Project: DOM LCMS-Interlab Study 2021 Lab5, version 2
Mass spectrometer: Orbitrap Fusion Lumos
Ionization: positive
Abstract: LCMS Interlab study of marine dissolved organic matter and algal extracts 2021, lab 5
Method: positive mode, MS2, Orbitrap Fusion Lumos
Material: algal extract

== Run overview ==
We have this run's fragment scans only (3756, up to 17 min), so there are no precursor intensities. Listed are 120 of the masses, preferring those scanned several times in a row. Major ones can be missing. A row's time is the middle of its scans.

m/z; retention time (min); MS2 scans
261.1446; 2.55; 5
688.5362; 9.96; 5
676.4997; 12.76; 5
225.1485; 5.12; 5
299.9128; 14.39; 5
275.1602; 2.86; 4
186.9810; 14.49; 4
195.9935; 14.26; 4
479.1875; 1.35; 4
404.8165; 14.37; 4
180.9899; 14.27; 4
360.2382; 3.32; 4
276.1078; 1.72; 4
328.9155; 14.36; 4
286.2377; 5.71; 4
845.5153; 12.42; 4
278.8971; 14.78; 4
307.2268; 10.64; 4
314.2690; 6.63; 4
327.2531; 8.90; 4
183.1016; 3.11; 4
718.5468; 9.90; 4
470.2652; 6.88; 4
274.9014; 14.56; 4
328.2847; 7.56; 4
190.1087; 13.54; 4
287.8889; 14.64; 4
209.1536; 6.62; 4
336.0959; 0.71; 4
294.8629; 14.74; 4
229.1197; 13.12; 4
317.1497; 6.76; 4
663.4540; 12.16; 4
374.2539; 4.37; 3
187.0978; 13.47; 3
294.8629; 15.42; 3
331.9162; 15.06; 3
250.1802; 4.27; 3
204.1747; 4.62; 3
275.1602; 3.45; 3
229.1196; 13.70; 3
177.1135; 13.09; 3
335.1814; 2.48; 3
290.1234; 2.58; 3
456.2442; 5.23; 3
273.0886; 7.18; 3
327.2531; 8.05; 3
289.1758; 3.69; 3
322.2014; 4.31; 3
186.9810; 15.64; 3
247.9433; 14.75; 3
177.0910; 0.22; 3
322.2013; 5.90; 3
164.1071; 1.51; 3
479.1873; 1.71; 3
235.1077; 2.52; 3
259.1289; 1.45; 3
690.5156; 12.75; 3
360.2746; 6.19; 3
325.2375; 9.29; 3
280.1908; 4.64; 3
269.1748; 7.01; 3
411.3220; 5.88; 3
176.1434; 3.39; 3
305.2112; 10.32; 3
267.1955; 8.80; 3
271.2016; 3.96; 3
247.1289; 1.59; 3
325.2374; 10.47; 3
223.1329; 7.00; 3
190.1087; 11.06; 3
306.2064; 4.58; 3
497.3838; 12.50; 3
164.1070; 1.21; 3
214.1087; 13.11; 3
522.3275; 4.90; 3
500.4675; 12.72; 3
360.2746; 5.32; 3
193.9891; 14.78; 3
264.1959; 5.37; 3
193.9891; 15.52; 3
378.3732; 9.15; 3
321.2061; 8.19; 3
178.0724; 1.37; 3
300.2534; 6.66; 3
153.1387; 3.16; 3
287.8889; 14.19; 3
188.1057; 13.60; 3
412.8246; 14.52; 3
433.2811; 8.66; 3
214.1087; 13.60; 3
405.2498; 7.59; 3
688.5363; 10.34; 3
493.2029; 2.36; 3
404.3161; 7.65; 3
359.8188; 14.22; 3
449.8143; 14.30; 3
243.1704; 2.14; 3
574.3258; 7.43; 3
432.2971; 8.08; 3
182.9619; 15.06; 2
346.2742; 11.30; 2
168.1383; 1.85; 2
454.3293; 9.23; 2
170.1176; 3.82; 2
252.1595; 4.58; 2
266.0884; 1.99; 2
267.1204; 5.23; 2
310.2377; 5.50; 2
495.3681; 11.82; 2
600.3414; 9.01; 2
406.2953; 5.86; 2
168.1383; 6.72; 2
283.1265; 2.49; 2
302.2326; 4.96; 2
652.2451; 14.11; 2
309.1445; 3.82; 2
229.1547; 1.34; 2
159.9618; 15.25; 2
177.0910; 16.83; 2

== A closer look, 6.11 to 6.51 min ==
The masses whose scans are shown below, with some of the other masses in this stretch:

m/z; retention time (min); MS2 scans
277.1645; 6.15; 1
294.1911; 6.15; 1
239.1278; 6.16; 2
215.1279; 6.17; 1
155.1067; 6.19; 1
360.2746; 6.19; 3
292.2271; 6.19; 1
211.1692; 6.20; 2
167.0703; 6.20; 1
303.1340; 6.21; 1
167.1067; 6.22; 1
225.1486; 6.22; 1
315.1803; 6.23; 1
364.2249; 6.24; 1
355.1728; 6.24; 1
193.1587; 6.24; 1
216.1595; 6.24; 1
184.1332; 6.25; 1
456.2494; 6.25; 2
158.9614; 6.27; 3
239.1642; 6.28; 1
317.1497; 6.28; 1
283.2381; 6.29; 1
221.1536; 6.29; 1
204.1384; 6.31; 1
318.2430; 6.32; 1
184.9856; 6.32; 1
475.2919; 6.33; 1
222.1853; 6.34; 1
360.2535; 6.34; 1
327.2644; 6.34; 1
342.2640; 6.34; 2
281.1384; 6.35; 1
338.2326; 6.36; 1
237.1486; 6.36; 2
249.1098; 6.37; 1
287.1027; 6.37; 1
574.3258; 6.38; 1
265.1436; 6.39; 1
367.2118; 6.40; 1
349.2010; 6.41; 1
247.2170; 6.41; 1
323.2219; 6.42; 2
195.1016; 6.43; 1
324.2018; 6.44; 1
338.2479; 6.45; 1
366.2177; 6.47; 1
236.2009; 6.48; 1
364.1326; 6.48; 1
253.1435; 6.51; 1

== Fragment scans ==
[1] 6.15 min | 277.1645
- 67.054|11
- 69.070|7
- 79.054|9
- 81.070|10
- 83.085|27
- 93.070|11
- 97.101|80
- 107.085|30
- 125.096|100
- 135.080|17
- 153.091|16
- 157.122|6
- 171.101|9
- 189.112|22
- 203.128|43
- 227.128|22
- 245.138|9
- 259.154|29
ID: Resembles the [M+H]+ spectrum of MG 9:1;O2 (m/z 263.1489); the precursor differs by +CH2. Likely C13H24O6, observed as [M+H]+. The link is tentative.
Peak formulas, by exact mass:
- 259.154: C13H23O5+ (loss of H2O)
- 245.138: C12H21O5+ (loss of CH4O)
- 227.128: C12H19O4+
- 203.128: C10H19O4+ (loss of C3H6O2)
- 189.112: C9H17O4+ (loss of C4H8O2)
- 171.101: C9H15O3+
- 157.122: C9H17O2+
- 135.080: C9H11O+
- 125.096: C8H13O+
- 107.085: C8H11+
- 97.101: C7H13+
- 93.070: C7H9+
- 83.085: C6H11+
- 81.070: C6H9+
- 79.054: C6H7+
- 69.070: C5H9+
- 67.054: C5H7+

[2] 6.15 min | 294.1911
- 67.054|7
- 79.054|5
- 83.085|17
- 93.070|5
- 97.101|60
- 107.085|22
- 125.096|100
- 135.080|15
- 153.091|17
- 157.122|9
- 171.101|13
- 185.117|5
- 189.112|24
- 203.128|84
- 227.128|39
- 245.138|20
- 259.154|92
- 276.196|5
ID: Appears at about the same time as scan 1, and together they fit one molecule, C13H24O6, as [M+H]+ there and [M+NH4]+ here. So this ion is probably C13H28NO6+.
Peak formulas, by exact mass:
- 259.154: C13H23O5+ (loss of H2O + NH3)
- 245.138: C12H21O5+
- 227.128: C12H19O4+
- 203.128: C10H19O4+ (loss of C3H9NO2)
- 189.112: C9H17O4+
- 185.117: C10H17O3+
- 157.122: C9H17O2+
- 153.091: C9H13O2+
- 135.080: C9H11O+
- 125.096: C8H13O+
- 107.085: C8H11+
- 97.101: C7H13+
- 93.070: C7H9+
- 83.085: C6H11+
- 79.054: C6H7+
- 67.054: C5H7+
Structure candidates for C13H24O6 [M+NH4]+, most likely first:
- 9-O-(2,3-dihydroxypropyl) 1-O-methyl nonanedioate, COC(=O)CCCCCCCC(=O)OCC(O)CO (in silico) 9%
- COC(=O)CCCCCCCC(=O)OC(CO)CO (in silico) 3%
- other 88%

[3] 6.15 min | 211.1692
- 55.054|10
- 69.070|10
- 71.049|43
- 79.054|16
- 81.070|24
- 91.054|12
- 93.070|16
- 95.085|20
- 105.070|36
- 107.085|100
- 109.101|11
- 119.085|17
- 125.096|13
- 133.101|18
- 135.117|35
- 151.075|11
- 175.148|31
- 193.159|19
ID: Likely formula C13H22O2 ([M+H]+, ion C13H23O2+). (p = 0.89).
Peak formulas, by exact mass:
- 193.159: C13H21O+ (loss of H2O)
- 175.148: C13H19+ (loss of 2 H2O)
- 135.117: C10H15+ (loss of C3H8O2)
- 133.101: C10H13+
- 125.096: C8H13O+ (loss of C5H10O)
- 109.101: C8H13+
- 107.085: C8H11+
- 105.070: C8H9+
- 95.085: C7H11+
- 93.070: C7H9+
- 91.054: C7H7+
- 81.070: C6H9+
- 79.054: C6H7+
- 71.049: C4H7O+
- 69.070: C5H9+
- 55.054: C4H7+
Structure candidates for C13H22O2 [M+H]+, most likely first:
- CC(=O)CCC=C(C)CCC(=O)C(C)C (in silico) 9%
- C=C1CCC(O)C(C)(C)C1CCC(C)=O 7%
- 4-(4-hydroxy-2,6,6-trimethylcyclohexen-1-yl)butan-2-one, CC(=O)CCC1=C(C)CC(O)CC1(C)C 4%
- other 80%

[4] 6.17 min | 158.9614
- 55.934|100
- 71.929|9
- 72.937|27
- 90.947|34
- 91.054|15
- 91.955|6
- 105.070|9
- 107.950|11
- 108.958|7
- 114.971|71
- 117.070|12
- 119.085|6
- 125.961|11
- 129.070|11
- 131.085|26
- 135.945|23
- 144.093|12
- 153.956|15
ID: Likely salt cluster ion. (p = 0.80)

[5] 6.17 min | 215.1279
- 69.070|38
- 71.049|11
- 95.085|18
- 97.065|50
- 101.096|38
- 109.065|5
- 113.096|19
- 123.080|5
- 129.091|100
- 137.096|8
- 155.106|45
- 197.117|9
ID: Ion formula C11H19O4+; adduct and structure open. (p = 0.99).
Peak formulas, by exact mass:
- 197.117: C11H17O3+ (loss of H2O)
- 155.106: C9H15O2+ (loss of C2H4O2)
- 137.096: C9H13O+ (loss of C2H6O3)
- 129.091: C7H13O2+ (loss of C4H6O2)
- 123.080: C8H11O+ (loss of C3H8O3)
- 113.096: C7H13O+
- 109.065: C7H9O+
- 101.096: C6H13O+
- 97.065: C6H9O+
- 95.085: C7H11+
- 71.049: C4H7O+
- 69.070: C5H9+

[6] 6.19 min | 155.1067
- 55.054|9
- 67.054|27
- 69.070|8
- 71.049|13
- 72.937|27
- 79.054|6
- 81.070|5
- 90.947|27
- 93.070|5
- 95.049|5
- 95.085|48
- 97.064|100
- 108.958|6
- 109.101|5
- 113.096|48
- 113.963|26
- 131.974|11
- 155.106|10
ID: Likely formula C9H14O2 ([M+H]+, ion C9H15O2+). (p = 0.83).
Peak formulas, by exact mass:
- 155.106: precursor
- 113.096: C7H13O+ (loss of C2H2O)
- 109.101: C8H13+ (loss of CH2O2)
- 97.064: C6H9O+ (loss of C3H6O)
- 95.085: C7H11+ (loss of C2H4O2)
- 95.049: C6H7O+ (loss of C3H8O)
- 93.070: C7H9+ (loss of C2H6O2)
- 81.070: C6H9+ (loss of C3H6O2)
- 79.054: C6H7+ (loss of C3H8O2)
- 71.049: C4H7O+ (loss of C5H8O)
- 69.070: C5H9+ (loss of C4H6O2)
- 67.054: C5H7+ (loss of C4H8O2)
- 55.054: C4H7+
Structure candidates for C9H14O2 [M+H]+, most likely first:
- non-7-ene-2,4-dione, CC=CCCC(=O)CC(C)=O 19%
- 4-methyloct-3-ene-2,7-dione, CC(=O)C=C(C)CCC(C)=O 11%
- 3-ethylideneheptane-2,6-dione, CC=C(CCC(C)=O)C(C)=O 8%
- other 62%

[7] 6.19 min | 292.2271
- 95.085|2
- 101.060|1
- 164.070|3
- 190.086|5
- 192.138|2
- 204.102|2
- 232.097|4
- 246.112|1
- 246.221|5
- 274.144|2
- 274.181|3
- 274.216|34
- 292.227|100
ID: Likely formula C18H29NO2 ([M+H]+, ion C18H30NO2+). (p = 0.82).
Peak formulas, by exact mass:
- 292.227: precursor
- 274.216: C18H28NO+ (loss of H2O)
- 246.221: C17H28N+ (loss of CH2O2)
- 192.138: C12H18NO+
- 164.070: C9H10NO2+
- 101.060: C5H9O2+
- 95.085: C7H11+

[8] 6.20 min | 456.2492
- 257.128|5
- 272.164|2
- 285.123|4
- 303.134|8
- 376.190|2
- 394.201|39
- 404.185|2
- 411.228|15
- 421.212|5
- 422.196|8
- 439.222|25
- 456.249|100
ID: Ion formula C25H34N3O5+; adduct and structure open. (p = 0.97).
Peak formulas, by exact mass:
- 456.249: precursor
- 439.222: C25H31N2O5+ (loss of NH3)
- 421.212: C25H29N2O4+ (loss of H2O + NH3)
- 411.228: C24H31N2O4+ (loss of CH3NO)
- 394.201: C24H28NO4+ (loss of CH6N2O)
- 376.190: C24H26NO3+
- 303.134: C16H19N2O4+
- 285.123: C16H17N2O3+
- 272.164: C17H22NO2+
- 257.128: C15H17N2O2+

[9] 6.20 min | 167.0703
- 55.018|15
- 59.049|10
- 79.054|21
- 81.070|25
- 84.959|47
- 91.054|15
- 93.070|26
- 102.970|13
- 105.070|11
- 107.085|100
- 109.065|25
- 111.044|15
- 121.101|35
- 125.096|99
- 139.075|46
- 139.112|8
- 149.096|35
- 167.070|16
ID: Likely formula C9H10O3 ([M+H]+, ion C9H11O3+). (p = 0.72).
Peak formulas, by exact mass:
- 167.070: precursor
- 139.075: C8H11O2+ (loss of CO)
- 111.044: C6H7O2+ (loss of C3H4O)
- 109.065: C7H9O+ (loss of C2H2O2)
- 105.070: C8H9+ (loss of CH2O3)
- 93.070: C7H9+ (loss of C2H2O3)
- 91.054: C7H7+ (loss of C2H4O3)
- 81.070: C6H9+ (loss of C3H2O3)
- 79.054: C6H7+ (loss of C3H4O3)
- 59.049: C3H7O+
- 55.018: C3H3O+

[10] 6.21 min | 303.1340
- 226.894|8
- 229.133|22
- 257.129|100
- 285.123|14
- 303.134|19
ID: Ion formula C16H19N2O4+; adduct and structure open. (p = 1.00).
Peak formulas, by exact mass:
- 303.134: precursor
- 285.123: C16H17N2O3+ (loss of H2O)
- 257.129: C15H17N2O2+ (loss of CH2O2)
- 229.133: C14H17N2O+ (loss of C2H2O3)

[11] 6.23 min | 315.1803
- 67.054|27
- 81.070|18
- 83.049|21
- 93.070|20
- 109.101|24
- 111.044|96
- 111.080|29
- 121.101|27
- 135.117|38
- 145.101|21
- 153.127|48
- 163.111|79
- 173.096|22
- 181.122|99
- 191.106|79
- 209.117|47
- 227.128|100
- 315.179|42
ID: Best ion formula, uncertain: C16H27O6+. (p = 0.77).
Peak formulas, by exact mass:
- 315.179: precursor
- 227.128: C12H19O4+ (loss of C4H8O2)
- 209.117: C12H17O3+
- 181.122: C11H17O2+
- 173.096: C12H13O+
- 163.111: C11H15O+
- 153.127: C10H17O+
- 145.101: C11H13+
- 135.117: C10H15+
- 121.101: C9H13+
- 111.080: C7H11O+
- 111.044: C6H7O2+
- 109.101: C8H13+
- 93.070: C7H9+
- 83.049: C5H7O+
- 81.070: C6H9+
- 67.054: C5H7+

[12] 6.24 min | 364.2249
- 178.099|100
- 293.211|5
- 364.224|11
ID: Ranked ion formulas (unconfirmed): C17H35NO5P+ 0.10.

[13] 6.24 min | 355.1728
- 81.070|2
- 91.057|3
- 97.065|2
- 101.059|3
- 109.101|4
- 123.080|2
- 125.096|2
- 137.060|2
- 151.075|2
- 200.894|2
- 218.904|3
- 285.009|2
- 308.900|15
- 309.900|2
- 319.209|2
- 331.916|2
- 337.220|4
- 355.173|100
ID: Best ion formula, uncertain: C16H28NaO7+. The call may need more than this one scan. (p = 0.63).
Peak formulas, by exact mass:
- 355.173: precursor
- 151.075: C9H11O2+
- 137.060: C8H9O2+
- 125.096: C8H13O+
- 123.080: C8H11O+
- 109.101: C8H13+
- 101.059: C5H9O2+
- 97.065: C6H9O+
- 81.070: C6H9+

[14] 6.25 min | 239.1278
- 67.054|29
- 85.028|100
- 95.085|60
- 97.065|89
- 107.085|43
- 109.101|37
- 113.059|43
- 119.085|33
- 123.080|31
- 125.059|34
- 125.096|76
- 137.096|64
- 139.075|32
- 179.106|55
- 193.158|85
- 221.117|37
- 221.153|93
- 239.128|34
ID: Best ion formula, uncertain: C13H19O4+. (p = 0.79).
Peak formulas, by exact mass:
- 239.128: precursor
- 221.117: C13H17O3+ (loss of H2O)
- 179.106: C11H15O2+ (loss of C2H4O2)
- 139.075: C8H11O2+
- 137.096: C9H13O+
- 125.096: C8H13O+
- 125.059: C7H9O2+
- 123.080: C8H11O+
- 119.085: C9H11+
- 113.059: C6H9O2+
- 109.101: C8H13+
- 107.085: C8H11+
- 97.065: C6H9O+
- 95.085: C7H11+
- 85.028: C4H5O2+
- 67.054: C5H7+

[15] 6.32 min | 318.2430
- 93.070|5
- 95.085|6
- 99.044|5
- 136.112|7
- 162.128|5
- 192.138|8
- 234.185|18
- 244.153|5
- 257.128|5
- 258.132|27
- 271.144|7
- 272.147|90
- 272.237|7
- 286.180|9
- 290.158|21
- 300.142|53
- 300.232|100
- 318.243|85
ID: Likely formula C20H31NO2 ([M+H]+, ion C20H32NO2+).

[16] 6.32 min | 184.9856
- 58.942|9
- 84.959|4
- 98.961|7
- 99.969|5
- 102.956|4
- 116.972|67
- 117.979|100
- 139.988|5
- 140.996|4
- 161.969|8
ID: Likely inorganic or metal-containing ion. (p = 0.80)

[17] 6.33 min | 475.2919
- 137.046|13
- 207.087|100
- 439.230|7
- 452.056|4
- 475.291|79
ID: Ranked ion formulas (unconfirmed): C25H39N4O5+ 0.16. Low-mass fragments fit 137.046 C5H5N4O+.

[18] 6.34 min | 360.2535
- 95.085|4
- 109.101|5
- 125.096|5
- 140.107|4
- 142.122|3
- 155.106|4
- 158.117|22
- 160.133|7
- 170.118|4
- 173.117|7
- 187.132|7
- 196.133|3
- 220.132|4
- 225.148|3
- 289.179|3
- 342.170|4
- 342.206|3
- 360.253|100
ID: Best ion formula, uncertain: C22H34NO3+. (p = 0.66).
Peak formulas, by exact mass:
- 360.253: precursor
- 289.179: C18H25O3+ (loss of C4H9N)
- 225.148: C13H21O3+
- 220.132: C13H18NO2+
- 196.133: C11H18NO2+
- 187.132: C10H19O3+
- 173.117: C9H17O3+
- 170.118: C9H16NO2+
- 160.133: C8H18NO2+
- 158.117: C8H16NO2+
- 155.106: C9H15O2+
- 142.122: C8H16NO+
- 140.107: C8H14NO+
- 125.096: C8H13O+
- 109.101: C8H13+
- 95.085: C7H11+

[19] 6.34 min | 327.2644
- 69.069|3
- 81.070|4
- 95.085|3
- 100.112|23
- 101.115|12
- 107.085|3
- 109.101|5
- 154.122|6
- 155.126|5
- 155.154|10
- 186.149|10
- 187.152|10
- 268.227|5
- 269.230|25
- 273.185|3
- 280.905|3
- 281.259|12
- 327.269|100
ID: Mass differences fit CH2O2 to 281.259. Low-mass fragments fit 155.154 C9H19N2+, 154.122 C9H16NO+, 109.101 C8H13+, 107.085 C8H11+, 100.112 C6H14N+, 95.085 C7H11+, 81.070 C6H9+, 69.069 C5H9+.

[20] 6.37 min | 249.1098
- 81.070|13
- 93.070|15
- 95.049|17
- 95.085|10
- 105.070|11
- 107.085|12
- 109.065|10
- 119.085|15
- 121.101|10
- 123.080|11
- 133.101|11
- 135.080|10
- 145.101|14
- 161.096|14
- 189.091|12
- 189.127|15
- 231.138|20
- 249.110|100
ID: Likely formula C12H18O4 ([M+Na]+, ion C12H18NaO4+). A better scan would help confirm this. (p = 0.87).
Peak formulas, by exact mass:
- 249.110: precursor
- 189.091: C12H13O2+
- 161.096: C11H13O+
- 145.101: C11H13+
- 135.080: C9H11O+
- 133.101: C10H13+
- 123.080: C8H11O+
- 121.101: C9H13+
- 119.085: C9H11+
- 109.065: C7H9O+
- 107.085: C8H11+
- 105.070: C8H9+
- 95.085: C7H11+
- 95.049: C6H7O+
- 93.070: C7H9+
- 81.070: C6H9+

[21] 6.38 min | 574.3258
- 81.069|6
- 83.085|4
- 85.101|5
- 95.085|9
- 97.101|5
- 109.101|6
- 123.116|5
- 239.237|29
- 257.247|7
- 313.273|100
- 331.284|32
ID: A weak lead: SQMG 16:0, C25H48O11S, [M+NH4]+. (p = 0.59).
Peak formulas, by exact mass:
- 331.284: C19H39O4+
- 313.273: C19H37O3+
- 257.247: C16H33O2+
- 239.237: C16H31O+
- 123.116: C9H15+
- 109.101: C8H13+
- 97.101: C7H13+
- 95.085: C7H11+
- 85.101: C6H13+
- 83.085: C6H11+
- 81.069: C6H9+

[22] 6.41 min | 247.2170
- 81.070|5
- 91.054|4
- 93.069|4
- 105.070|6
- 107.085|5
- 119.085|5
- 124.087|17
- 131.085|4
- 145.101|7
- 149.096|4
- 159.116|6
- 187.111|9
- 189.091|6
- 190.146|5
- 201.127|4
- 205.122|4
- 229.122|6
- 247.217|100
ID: Low-mass fragments fit 159.116 C12H15+, 145.101 C11H13+, 131.085 C10H11+, 119.085 C9H11+, 107.085 C8H11+, 105.070 C8H9+, 93.069 C7H9+, 91.054 C7H7+, 81.070 C6H9+. Commonly read as 91.054 (benzyl or tropylium), though other structures fit.

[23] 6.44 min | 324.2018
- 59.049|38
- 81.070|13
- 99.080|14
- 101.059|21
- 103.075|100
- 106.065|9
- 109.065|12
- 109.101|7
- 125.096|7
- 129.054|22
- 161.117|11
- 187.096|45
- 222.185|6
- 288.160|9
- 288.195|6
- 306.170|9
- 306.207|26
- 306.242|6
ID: Best ion formula, uncertain: C14H30NO7+. The call may need more than this one scan. (p = 0.74).
Peak formulas, by exact mass:
- 161.117: C8H17O3+
- 129.054: C6H9O3+
- 125.096: C8H13O+
- 109.101: C8H13+
- 109.065: C7H9O+
- 103.075: C5H11O2+
- 101.059: C5H9O2+
- 99.080: C6H11O+
- 81.070: C6H9+
- 59.049: C3H7O+

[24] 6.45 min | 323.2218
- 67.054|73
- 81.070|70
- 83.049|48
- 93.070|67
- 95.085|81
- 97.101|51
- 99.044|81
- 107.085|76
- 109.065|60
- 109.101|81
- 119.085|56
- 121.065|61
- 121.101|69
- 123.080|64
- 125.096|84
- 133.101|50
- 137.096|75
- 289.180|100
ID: Low-mass fragments fit 137.096 C9H13O+, 133.101 C10H13+, 125.096 C8H13O+, 123.080 C8H11O+, 121.101 C9H13+, 121.065 C8H9O+, 119.085 C9H11+, 109.101 C8H13+, 109.065 C7H9O+, 107.085 C8H11+, 99.044 C5H7O2+, 97.101 C7H13+, 95.085 C7H11+, 93.070 C7H9+, 83.049 C5H7O+, 81.070 C6H9+, 67.054 C5H7+.

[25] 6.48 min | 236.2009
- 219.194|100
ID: Best ion formula, uncertain: C15H26NO+. Much of the strong signal is not assigned to this ion.

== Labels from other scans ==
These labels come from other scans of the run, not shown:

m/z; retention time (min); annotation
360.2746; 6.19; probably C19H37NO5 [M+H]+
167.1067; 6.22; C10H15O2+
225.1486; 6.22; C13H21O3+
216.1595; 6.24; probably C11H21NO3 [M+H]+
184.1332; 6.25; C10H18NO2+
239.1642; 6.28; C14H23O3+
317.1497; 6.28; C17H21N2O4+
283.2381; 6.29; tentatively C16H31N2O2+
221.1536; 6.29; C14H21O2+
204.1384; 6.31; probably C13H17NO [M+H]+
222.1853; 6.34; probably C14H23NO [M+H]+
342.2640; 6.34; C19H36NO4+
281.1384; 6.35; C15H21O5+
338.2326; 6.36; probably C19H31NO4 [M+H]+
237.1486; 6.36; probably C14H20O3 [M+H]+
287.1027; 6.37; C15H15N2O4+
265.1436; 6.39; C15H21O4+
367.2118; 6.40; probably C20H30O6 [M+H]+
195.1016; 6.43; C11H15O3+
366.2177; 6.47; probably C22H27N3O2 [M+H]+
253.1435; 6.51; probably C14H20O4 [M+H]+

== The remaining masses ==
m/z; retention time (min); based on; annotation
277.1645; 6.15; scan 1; probably C13H24O6 [M+H]+
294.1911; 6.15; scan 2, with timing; probably [M+NH4]+ of the molecule that gives 277.1645 (C13H24O6)
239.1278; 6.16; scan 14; tentatively C13H19O4+
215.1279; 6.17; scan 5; C11H19O4+
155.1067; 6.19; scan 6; probably C9H14O2 [M+H]+
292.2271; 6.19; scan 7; probably C18H29NO2 [M+H]+
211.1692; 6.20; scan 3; probably C13H22O2 [M+H]+
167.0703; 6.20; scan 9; probably C9H10O3 [M+H]+
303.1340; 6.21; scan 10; C16H19N2O4+
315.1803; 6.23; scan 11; tentatively C16H27O6+
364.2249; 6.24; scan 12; unlabelled
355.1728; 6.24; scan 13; tentatively C16H28NaO7+
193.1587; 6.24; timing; probably [M+H-H2O]+ of the molecule that gives 211.1692 (C13H22O2)
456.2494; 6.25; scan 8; C25H34N3O5+
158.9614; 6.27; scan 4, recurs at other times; probably a salt cluster ion (perhaps background, or a peak's tail)
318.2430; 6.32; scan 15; probably C20H31NO2 [M+H]+
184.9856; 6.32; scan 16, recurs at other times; probably an inorganic or metal-containing ion (perhaps background, or a peak's tail)
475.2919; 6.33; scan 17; unlabelled
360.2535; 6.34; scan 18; tentatively C22H34NO3+
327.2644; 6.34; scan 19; unlabelled
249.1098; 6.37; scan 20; probably C12H18O4 [M+Na]+
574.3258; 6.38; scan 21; tentatively SQMG 16:0, C25H48O11S [M+NH4]+
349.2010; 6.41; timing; probably [M+H-H2O]+ of the molecule that gives 367.2118 (C20H30O6)
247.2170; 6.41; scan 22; unlabelled
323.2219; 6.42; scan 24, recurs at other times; unlabelled (perhaps background, or a peak's tail)
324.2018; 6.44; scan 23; tentatively C14H30NO7+
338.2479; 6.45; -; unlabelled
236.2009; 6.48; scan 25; tentatively C15H26NO+ (the spectrum may be mixed)
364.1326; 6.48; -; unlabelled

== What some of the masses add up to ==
- At 6.15 min, 2 masses probably come from one molecule, C13H24O6: 277.1645 [M+H]+ and 294.1911 [M+NH4]+.
- At 6.20 min, 2 masses probably come from one molecule, C13H22O2: 211.1692 [M+H]+ and 193.1587 [M+H-H2O]+.
- At 6.40 min, 2 masses probably come from one molecule, C20H30O6: 367.2118 [M+H]+ and 349.2010 [M+H-H2O]+.